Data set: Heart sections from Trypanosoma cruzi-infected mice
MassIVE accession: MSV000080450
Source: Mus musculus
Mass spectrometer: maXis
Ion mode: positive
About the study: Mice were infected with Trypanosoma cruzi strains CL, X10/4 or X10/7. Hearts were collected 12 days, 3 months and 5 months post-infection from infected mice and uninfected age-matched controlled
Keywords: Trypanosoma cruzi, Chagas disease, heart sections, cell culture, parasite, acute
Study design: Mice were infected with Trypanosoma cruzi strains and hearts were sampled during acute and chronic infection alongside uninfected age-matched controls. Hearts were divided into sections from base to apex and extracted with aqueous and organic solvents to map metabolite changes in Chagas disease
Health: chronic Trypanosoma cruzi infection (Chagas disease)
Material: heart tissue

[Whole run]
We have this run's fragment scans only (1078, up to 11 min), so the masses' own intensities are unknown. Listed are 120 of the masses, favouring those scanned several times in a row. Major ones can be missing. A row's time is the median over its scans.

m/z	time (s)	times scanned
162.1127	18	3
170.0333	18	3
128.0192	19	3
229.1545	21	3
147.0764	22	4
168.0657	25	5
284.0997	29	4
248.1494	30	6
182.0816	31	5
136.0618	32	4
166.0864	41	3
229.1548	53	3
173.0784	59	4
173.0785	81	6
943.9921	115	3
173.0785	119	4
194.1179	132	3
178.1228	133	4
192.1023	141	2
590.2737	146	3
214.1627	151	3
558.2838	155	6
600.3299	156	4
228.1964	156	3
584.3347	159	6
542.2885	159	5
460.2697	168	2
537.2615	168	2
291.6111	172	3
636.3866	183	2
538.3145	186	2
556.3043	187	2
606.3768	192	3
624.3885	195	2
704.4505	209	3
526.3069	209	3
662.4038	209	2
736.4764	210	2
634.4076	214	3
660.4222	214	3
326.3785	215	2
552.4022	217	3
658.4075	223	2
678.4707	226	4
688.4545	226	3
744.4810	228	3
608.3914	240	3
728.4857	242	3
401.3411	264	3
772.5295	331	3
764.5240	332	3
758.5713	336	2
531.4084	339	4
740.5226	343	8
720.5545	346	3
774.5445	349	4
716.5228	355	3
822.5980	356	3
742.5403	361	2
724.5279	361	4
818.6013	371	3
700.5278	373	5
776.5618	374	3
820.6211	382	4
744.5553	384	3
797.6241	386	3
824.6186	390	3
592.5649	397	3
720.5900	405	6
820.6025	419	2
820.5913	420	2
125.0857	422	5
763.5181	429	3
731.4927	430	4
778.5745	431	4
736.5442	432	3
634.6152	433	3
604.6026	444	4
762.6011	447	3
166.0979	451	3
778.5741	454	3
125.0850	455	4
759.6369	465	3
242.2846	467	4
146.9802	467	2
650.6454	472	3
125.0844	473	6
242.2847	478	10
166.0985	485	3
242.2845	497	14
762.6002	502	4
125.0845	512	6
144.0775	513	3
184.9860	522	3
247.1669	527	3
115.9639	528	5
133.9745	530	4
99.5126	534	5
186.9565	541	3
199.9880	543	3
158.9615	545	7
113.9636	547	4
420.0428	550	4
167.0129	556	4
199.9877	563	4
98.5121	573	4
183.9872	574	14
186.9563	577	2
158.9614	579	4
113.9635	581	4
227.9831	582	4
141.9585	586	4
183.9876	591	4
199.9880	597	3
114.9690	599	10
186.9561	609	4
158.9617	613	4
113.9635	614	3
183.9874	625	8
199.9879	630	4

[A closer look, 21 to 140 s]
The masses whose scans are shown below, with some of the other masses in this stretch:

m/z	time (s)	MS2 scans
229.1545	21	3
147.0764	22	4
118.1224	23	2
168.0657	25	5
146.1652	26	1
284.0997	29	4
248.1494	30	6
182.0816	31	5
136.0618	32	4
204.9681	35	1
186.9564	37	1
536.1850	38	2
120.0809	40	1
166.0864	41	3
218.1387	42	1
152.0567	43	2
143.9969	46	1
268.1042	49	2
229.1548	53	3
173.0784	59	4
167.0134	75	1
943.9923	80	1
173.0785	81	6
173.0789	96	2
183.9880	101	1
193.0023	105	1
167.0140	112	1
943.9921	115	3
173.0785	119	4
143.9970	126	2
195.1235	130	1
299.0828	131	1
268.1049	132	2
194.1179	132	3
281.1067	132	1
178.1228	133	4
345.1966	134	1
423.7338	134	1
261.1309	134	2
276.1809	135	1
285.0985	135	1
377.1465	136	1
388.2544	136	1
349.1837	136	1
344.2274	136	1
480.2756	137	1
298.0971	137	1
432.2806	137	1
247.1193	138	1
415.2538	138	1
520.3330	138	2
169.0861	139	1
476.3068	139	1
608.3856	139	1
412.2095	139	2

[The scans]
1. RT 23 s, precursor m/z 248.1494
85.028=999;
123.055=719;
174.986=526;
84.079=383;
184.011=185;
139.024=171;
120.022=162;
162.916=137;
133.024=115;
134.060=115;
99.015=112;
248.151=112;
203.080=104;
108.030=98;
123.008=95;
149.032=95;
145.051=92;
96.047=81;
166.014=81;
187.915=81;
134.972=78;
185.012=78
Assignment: Ion formula probably C11H22NO5+. This scan alone may not settle the call. Some main peaks are unassigned, so the spectrum may be mixed.

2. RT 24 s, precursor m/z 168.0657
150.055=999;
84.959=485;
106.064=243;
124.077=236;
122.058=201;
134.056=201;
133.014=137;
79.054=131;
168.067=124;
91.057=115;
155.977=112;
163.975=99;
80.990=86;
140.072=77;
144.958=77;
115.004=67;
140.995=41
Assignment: Likely formula C8H9NO3 ([M+H]+, ion C8H10NO3+). Confidence 0.98.
Candidates for C8H9NO3 [M+H]+, with the chance of each: Cc1cnc(CO)c(C(=O)O)c1 (in silico): 8% | 5-hydroxy-2,6-dimethylpyridine-3-carboxylic acid, Cc1nc(C)c(C(=O)O)cc1O: 3% | not listed: 89%
Annotated peaks: m/z 168.067 precursor | m/z 150.055 C8H8NO2+ (H2O lost) | m/z 124.077 C7H10NO+ (CO2 lost) | m/z 106.064 C7H8N+ (CH2O3 lost) | m/z 79.054 C6H7+ (C2H3NO3 lost)

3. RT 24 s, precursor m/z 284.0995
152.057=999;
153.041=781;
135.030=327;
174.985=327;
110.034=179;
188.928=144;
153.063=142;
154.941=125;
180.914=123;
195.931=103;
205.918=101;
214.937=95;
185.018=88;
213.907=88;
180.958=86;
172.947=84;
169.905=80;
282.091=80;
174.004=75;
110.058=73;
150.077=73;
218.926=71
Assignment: Likely formula C10H13N5O5 ([M+H]+, ion C10H14N5O5+). Confidence 0.90. Likely class: Purine nucleosides.
Candidates for C10H13N5O5 [M+H]+, with the chance of each: Guanosine, Nc1nc2c(ncn2C2OC(CO)C(O)C2O)c(=O)[nH]1: 26% | Crotonoside, Nc1nc(O)nc2c1ncn2C1OC(CO)C(O)C1O: 3% | not listed: 71%
Annotated peaks: m/z 185.018 C6H5N2O5+ (C4H9N3 lost) | m/z 153.041 C5H5N4O2+ | m/z 152.057 C5H6N5O+ | m/z 110.034 C4H4N3O+

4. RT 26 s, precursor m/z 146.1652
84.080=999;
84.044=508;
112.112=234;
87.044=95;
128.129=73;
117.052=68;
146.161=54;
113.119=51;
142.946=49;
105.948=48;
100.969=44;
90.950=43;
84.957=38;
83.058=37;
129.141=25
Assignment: The ion is C7H20N3+. Some main peaks are unassigned, so the spectrum may be mixed.

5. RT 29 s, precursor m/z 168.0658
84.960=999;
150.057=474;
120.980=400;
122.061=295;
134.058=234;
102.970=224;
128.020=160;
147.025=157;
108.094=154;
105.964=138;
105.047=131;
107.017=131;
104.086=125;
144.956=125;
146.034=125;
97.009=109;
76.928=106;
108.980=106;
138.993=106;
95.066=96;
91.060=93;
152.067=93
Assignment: The ion is C8H10NO3+. Some main peaks are unassigned, so the spectrum may be mixed.

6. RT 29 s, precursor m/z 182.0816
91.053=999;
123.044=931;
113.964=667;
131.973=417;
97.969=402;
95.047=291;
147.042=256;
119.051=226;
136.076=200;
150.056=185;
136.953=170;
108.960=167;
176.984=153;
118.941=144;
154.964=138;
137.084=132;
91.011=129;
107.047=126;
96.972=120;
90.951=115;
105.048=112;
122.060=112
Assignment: The ion is C9H12NO3+. Some main peaks are unassigned, so the spectrum may be mixed.

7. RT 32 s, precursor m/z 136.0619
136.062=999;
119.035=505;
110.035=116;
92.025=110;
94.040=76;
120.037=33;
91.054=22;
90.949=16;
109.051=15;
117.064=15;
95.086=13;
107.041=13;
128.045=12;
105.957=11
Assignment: The ion is C5H6N5+. Confidence 0.98. Likely class: Imidazopyrimidines. This scan alone may not settle the call.
Annotated peaks: m/z 136.062 precursor | m/z 119.035 C5H3N4+ (NH3 lost) | m/z 94.040 C4H4N3+ (CH2N2 lost) | m/z 92.025 C4H2N3+ (CH4N2 lost)

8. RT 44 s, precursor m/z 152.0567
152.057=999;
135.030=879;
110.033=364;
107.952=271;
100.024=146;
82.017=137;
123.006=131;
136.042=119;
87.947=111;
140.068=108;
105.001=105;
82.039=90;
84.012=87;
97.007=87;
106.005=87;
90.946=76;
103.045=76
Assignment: The ion is C5H6N5O+. Confidence 0.99. Likely class: Imidazopyrimidines.
Annotated peaks: m/z 152.057 precursor | m/z 135.030 C5H3N4O+ (NH3 lost) | m/z 82.039 C3H4N3+ (C2H2N2O lost)

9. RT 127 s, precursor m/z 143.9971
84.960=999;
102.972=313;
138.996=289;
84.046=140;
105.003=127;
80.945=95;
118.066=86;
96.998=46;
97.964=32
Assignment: Likely inorganic or metal-containing ion. Confidence 0.80.

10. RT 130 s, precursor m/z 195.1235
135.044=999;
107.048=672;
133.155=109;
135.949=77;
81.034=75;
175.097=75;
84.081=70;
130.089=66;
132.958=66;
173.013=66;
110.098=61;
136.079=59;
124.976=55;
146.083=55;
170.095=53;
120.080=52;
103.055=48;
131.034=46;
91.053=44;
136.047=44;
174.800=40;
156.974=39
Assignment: By mass alone: 84.081 C5H10N+. Formula candidates: C9H15N4O+, score 0.42.

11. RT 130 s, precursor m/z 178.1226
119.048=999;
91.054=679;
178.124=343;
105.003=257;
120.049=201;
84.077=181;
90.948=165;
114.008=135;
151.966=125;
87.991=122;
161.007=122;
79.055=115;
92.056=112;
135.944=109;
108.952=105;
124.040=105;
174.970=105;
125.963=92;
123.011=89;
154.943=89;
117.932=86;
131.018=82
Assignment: The ion is C11H16NO+. Some main peaks are unassigned, so the spectrum may be mixed.

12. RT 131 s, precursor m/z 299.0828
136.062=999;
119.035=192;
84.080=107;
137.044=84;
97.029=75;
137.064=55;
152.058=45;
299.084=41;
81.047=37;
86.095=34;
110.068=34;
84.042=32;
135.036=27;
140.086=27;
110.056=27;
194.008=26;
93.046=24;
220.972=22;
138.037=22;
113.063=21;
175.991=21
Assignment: Ion formula probably C11H15N4O4S+. The call may need more than this one scan. Confidence 0.60.
Candidates for C11H14N4O4S [M+H]+, with the chance of each: 5'-Methylthioinosine, CSCC1OC(n2cnc3c(=O)[nH]cnc32)C(O)C1O: 37% | CSC1OC(Cn2cnc3c(=O)[nH]cnc32)C(O)C1O: 3% | not listed: 60%
Annotated peaks: m/z 299.084 precursor | m/z 97.029 C5H5O2+ | m/z 84.080 C5H10N+

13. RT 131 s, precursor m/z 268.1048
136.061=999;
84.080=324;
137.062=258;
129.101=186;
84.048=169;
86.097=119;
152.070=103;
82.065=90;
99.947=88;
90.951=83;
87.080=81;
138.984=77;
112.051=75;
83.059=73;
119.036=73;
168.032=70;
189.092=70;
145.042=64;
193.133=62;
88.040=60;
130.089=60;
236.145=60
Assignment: Likely formula C10H13N5O4 ([M+H]+, ion C10H14N5O4+). Confidence 0.76.
Candidates for C10H13N5O4 [M+H]+, with the chance of each: Adenosine, Nc1ncnc2c1ncn2C1OC(CO)C(O)C1O: 10% | not listed: 90%
Annotated peaks: m/z 152.070 C8H10NO2+ | m/z 136.061 C5H6N5+ | m/z 112.051 C4H6N3O+ | m/z 88.040 C3H6NO2+ | m/z 87.080 C5H11O+ | m/z 84.080 C5H10N+ | m/z 83.059 C4H7N2+ | m/z 82.065 C5H8N+

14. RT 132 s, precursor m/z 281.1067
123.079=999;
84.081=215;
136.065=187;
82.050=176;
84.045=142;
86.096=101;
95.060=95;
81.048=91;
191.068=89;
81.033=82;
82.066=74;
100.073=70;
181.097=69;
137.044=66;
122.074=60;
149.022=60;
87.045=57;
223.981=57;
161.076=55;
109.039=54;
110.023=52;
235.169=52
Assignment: By mass alone: 87.045 C4H7O2+, 86.096 C5H12N+, 84.081 C5H10N+, 84.045 C4H6NO+, 82.066 C5H8N+. Formula candidates: C12H17N4O2S+, score 0.22.

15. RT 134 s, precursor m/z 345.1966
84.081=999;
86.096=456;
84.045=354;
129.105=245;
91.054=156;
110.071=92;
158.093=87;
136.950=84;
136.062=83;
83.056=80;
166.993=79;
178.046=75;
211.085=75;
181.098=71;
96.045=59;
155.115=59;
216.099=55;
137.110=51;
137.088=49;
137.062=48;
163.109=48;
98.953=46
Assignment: By mass alone: 91.054 C7H7+, 86.096 C5H12N+, 84.081 C5H10N+, 84.045 C4H6NO+.

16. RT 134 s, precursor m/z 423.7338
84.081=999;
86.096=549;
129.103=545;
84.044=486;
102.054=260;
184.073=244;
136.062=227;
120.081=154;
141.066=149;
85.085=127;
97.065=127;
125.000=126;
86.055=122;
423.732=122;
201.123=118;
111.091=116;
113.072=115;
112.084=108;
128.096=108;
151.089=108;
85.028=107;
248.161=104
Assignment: By mass alone: 120.081 C8H10N+, 102.054 C4H8NO2+, 86.096 C5H12N+, 84.081 C5H10N+.

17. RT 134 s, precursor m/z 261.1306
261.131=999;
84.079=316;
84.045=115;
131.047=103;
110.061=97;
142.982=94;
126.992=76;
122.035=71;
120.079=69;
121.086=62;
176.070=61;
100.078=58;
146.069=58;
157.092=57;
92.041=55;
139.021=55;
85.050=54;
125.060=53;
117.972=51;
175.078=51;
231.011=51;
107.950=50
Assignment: No annotation.

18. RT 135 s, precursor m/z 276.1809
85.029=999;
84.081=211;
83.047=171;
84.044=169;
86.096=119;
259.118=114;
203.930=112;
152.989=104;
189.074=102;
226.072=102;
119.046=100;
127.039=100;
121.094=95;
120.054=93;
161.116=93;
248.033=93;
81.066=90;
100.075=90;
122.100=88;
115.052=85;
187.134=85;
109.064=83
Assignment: Likely formula C13H25NO5 ([M+H]+, ion C13H26NO5+). This scan alone may not settle the call. Confidence 0.79.
Annotated peaks: m/z 187.134 C10H19O3+ (C3H7NO2 lost) | m/z 161.116 C8H17O3+ | m/z 127.039 C6H7O3+ | m/z 109.064 C7H9O+ | m/z 100.075 C5H10NO+ | m/z 86.096 C5H12N+ | m/z 85.029 C4H5O2+ | m/z 84.081 C5H10N+ | m/z 84.044 C4H6NO+

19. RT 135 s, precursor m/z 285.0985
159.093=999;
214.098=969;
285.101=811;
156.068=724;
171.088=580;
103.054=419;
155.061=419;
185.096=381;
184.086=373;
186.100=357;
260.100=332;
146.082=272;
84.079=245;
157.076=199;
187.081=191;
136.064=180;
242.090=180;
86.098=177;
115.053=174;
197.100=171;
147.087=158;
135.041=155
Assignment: By mass alone: 84.079 C5H10N+. Formula candidates: C14H13N4O3+, score 0.43.

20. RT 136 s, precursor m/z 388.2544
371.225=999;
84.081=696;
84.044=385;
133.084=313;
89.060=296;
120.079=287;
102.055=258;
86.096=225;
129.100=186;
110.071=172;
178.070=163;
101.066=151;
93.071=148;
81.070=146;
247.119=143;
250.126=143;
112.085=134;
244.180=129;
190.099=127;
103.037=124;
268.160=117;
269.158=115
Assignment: By mass alone: 102.055 C4H8NO2+, 89.060 C4H9O2+, 86.096 C5H12N+, 84.081 C5H10N+, 84.044 C4H6NO+, 81.070 C6H9+.

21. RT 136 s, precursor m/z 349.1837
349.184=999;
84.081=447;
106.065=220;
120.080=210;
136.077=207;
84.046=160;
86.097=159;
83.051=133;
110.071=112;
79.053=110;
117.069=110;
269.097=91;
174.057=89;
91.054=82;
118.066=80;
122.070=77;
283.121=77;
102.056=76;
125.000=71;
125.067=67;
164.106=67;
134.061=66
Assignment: By mass alone: 136.077 C8H10NO+, 118.066 C8H8N+, 106.065 C7H8N+, 102.056 C4H8NO2+, 91.054 C7H7+, 86.097 C5H12N+, 84.081 C5H10N+.

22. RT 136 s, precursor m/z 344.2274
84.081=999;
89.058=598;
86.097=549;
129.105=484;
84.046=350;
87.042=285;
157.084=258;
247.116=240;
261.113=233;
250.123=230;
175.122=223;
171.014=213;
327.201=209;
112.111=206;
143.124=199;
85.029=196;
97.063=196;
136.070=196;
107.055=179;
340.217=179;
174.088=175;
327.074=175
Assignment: Mass differences fit NH3 to 327.201. By mass alone: 112.111 C7H14N+, 86.097 C5H12N+, 85.029 C4H5O2+, 84.081 C5H10N+.

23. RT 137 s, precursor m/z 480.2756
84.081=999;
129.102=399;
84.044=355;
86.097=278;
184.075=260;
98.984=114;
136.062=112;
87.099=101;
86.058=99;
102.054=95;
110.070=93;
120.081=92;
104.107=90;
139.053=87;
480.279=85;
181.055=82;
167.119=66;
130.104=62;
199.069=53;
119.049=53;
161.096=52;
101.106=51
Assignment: By mass alone: 120.081 C8H10N+, 104.107 C5H14NO+, 102.054 C4H8NO2+, 101.106 C5H13N2+, 86.097 C5H12N+, 84.081 C5H10N+, 84.044 C4H6NO+.

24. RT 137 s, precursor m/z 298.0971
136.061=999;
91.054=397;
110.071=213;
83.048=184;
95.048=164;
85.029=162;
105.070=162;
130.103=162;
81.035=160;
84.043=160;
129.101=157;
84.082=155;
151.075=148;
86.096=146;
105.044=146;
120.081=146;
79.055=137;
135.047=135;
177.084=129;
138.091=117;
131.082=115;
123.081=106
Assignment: Likely 5'-methylthioadenosine, CSCC1OC(n2cnc3c(N)ncnc32)C(O)C1O or a close isomer (C11H15N5O3S, [M+H]+). This scan alone may not settle the call. Confidence 0.76.
Candidates for C11H15N5O3S [M+H]+, with the chance of each: 5'-methylthioadenosine, CSCC1OC(n2cnc3c(N)ncnc32)C(O)C1O: 41% | CC1(n2cnc3c(N)ncnc32)OC(CO)C(O)C1S: 3% | not listed: 56%
Annotated peaks: m/z 138.091 C8H12NO+ | m/z 136.061 C5H6N5+ | m/z 135.047 C5H11O2S+ | m/z 131.082 C5H11N2O2+ | m/z 129.101 C6H13N2O+ | m/z 123.081 C8H11O+ | m/z 120.081 C8H10N+ | m/z 110.071 C5H8N3+ | m/z 105.070 C8H9+ | m/z 105.044 C6H5N2+ | m/z 91.054 C7H7+ | m/z 86.096 C5H12N+ | m/z 85.029 C4H5O2+ | m/z 79.055 C6H7+

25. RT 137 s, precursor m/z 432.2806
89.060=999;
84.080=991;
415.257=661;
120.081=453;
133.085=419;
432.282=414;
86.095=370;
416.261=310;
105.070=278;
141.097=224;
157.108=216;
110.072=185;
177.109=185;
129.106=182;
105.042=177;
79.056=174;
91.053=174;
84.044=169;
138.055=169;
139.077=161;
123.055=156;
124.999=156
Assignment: Ion formula probably C18H42NO10+. The call may need more than this one scan. Confidence 0.60.
Annotated peaks: m/z 432.282 precursor | m/z 133.085 C6H13O3+ | m/z 105.070 C8H9+ | m/z 91.053 C7H7+ | m/z 89.060 C4H9O2+

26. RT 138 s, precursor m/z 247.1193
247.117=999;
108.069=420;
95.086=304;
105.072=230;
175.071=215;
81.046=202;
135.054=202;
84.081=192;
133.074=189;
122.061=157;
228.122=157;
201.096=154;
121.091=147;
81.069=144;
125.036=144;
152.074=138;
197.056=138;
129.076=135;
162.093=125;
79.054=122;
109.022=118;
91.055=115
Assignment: By mass alone: 95.086 C7H11+, 91.055 C7H7+, 84.081 C5H10N+.

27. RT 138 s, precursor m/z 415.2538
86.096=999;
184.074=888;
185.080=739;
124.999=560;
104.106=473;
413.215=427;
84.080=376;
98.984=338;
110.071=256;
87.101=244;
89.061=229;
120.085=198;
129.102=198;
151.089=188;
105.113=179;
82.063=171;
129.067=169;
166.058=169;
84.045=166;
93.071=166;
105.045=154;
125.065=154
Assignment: By mass alone: 105.113 C3H13N4+, 104.106 C5H14NO+, 86.096 C5H12N+, 84.080 C5H10N+, 84.045 C4H6NO+.

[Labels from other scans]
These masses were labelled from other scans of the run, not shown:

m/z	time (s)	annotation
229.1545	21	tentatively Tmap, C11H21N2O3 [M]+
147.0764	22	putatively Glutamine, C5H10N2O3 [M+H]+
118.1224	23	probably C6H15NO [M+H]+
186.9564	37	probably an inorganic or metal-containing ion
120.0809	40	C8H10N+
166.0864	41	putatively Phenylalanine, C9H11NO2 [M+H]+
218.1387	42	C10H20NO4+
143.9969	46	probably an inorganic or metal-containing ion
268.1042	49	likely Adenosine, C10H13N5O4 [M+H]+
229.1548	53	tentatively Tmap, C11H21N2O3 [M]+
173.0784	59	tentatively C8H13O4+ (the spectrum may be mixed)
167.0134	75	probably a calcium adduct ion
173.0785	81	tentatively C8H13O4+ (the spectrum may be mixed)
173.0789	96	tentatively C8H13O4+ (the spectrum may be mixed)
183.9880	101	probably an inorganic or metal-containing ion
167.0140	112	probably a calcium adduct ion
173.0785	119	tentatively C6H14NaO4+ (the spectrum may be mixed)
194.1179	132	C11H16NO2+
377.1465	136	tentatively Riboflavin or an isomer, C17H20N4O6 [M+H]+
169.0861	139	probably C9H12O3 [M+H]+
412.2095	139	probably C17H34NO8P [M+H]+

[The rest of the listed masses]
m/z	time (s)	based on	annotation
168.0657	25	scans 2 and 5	probably C8H9NO3 [M+H]+
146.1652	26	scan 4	probably C7H20N3+ (the spectrum may be mixed)
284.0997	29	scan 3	probably C10H13N5O5 [M+H]+
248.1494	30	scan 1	tentatively C11H22NO5+ (the spectrum may be mixed)
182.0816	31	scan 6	probably C9H12NO3+ (the spectrum may be mixed)
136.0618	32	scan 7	probably C5H6N5+
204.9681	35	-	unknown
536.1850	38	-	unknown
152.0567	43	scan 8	C5H6N5O+
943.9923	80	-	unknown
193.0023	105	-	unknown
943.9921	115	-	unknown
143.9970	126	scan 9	probably an inorganic or metal-containing ion
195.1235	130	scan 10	unknown
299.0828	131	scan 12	tentatively C11H15N4O4S+
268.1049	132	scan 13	probably C10H13N5O4 [M+H]+
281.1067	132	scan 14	unknown
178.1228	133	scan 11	probably C11H16NO+ (the spectrum may be mixed)
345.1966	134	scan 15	unknown
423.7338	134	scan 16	unknown
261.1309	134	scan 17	unknown
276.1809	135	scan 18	probably C13H25NO5 [M+H]+
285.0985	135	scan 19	unknown
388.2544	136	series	likely a PEG-type polymer or detergent, one of a series with steps of C2H4O
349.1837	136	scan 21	unknown
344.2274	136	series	likely a PEG-type polymer or detergent, one of a series with steps of C2H4O
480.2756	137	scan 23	unknown
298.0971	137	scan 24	likely 5'-methylthioadenosine or an isomer, C11H15N5O3S [M+H]+
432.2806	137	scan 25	tentatively C18H42NO10+, in a PEG-type series, so probably a contaminant
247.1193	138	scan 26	unknown
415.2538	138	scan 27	unknown
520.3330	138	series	likely a PEG-type polymer or detergent, one of a series with steps of C2H4O
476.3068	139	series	likely a PEG-type polymer or detergent, one of a series with steps of C2H4O
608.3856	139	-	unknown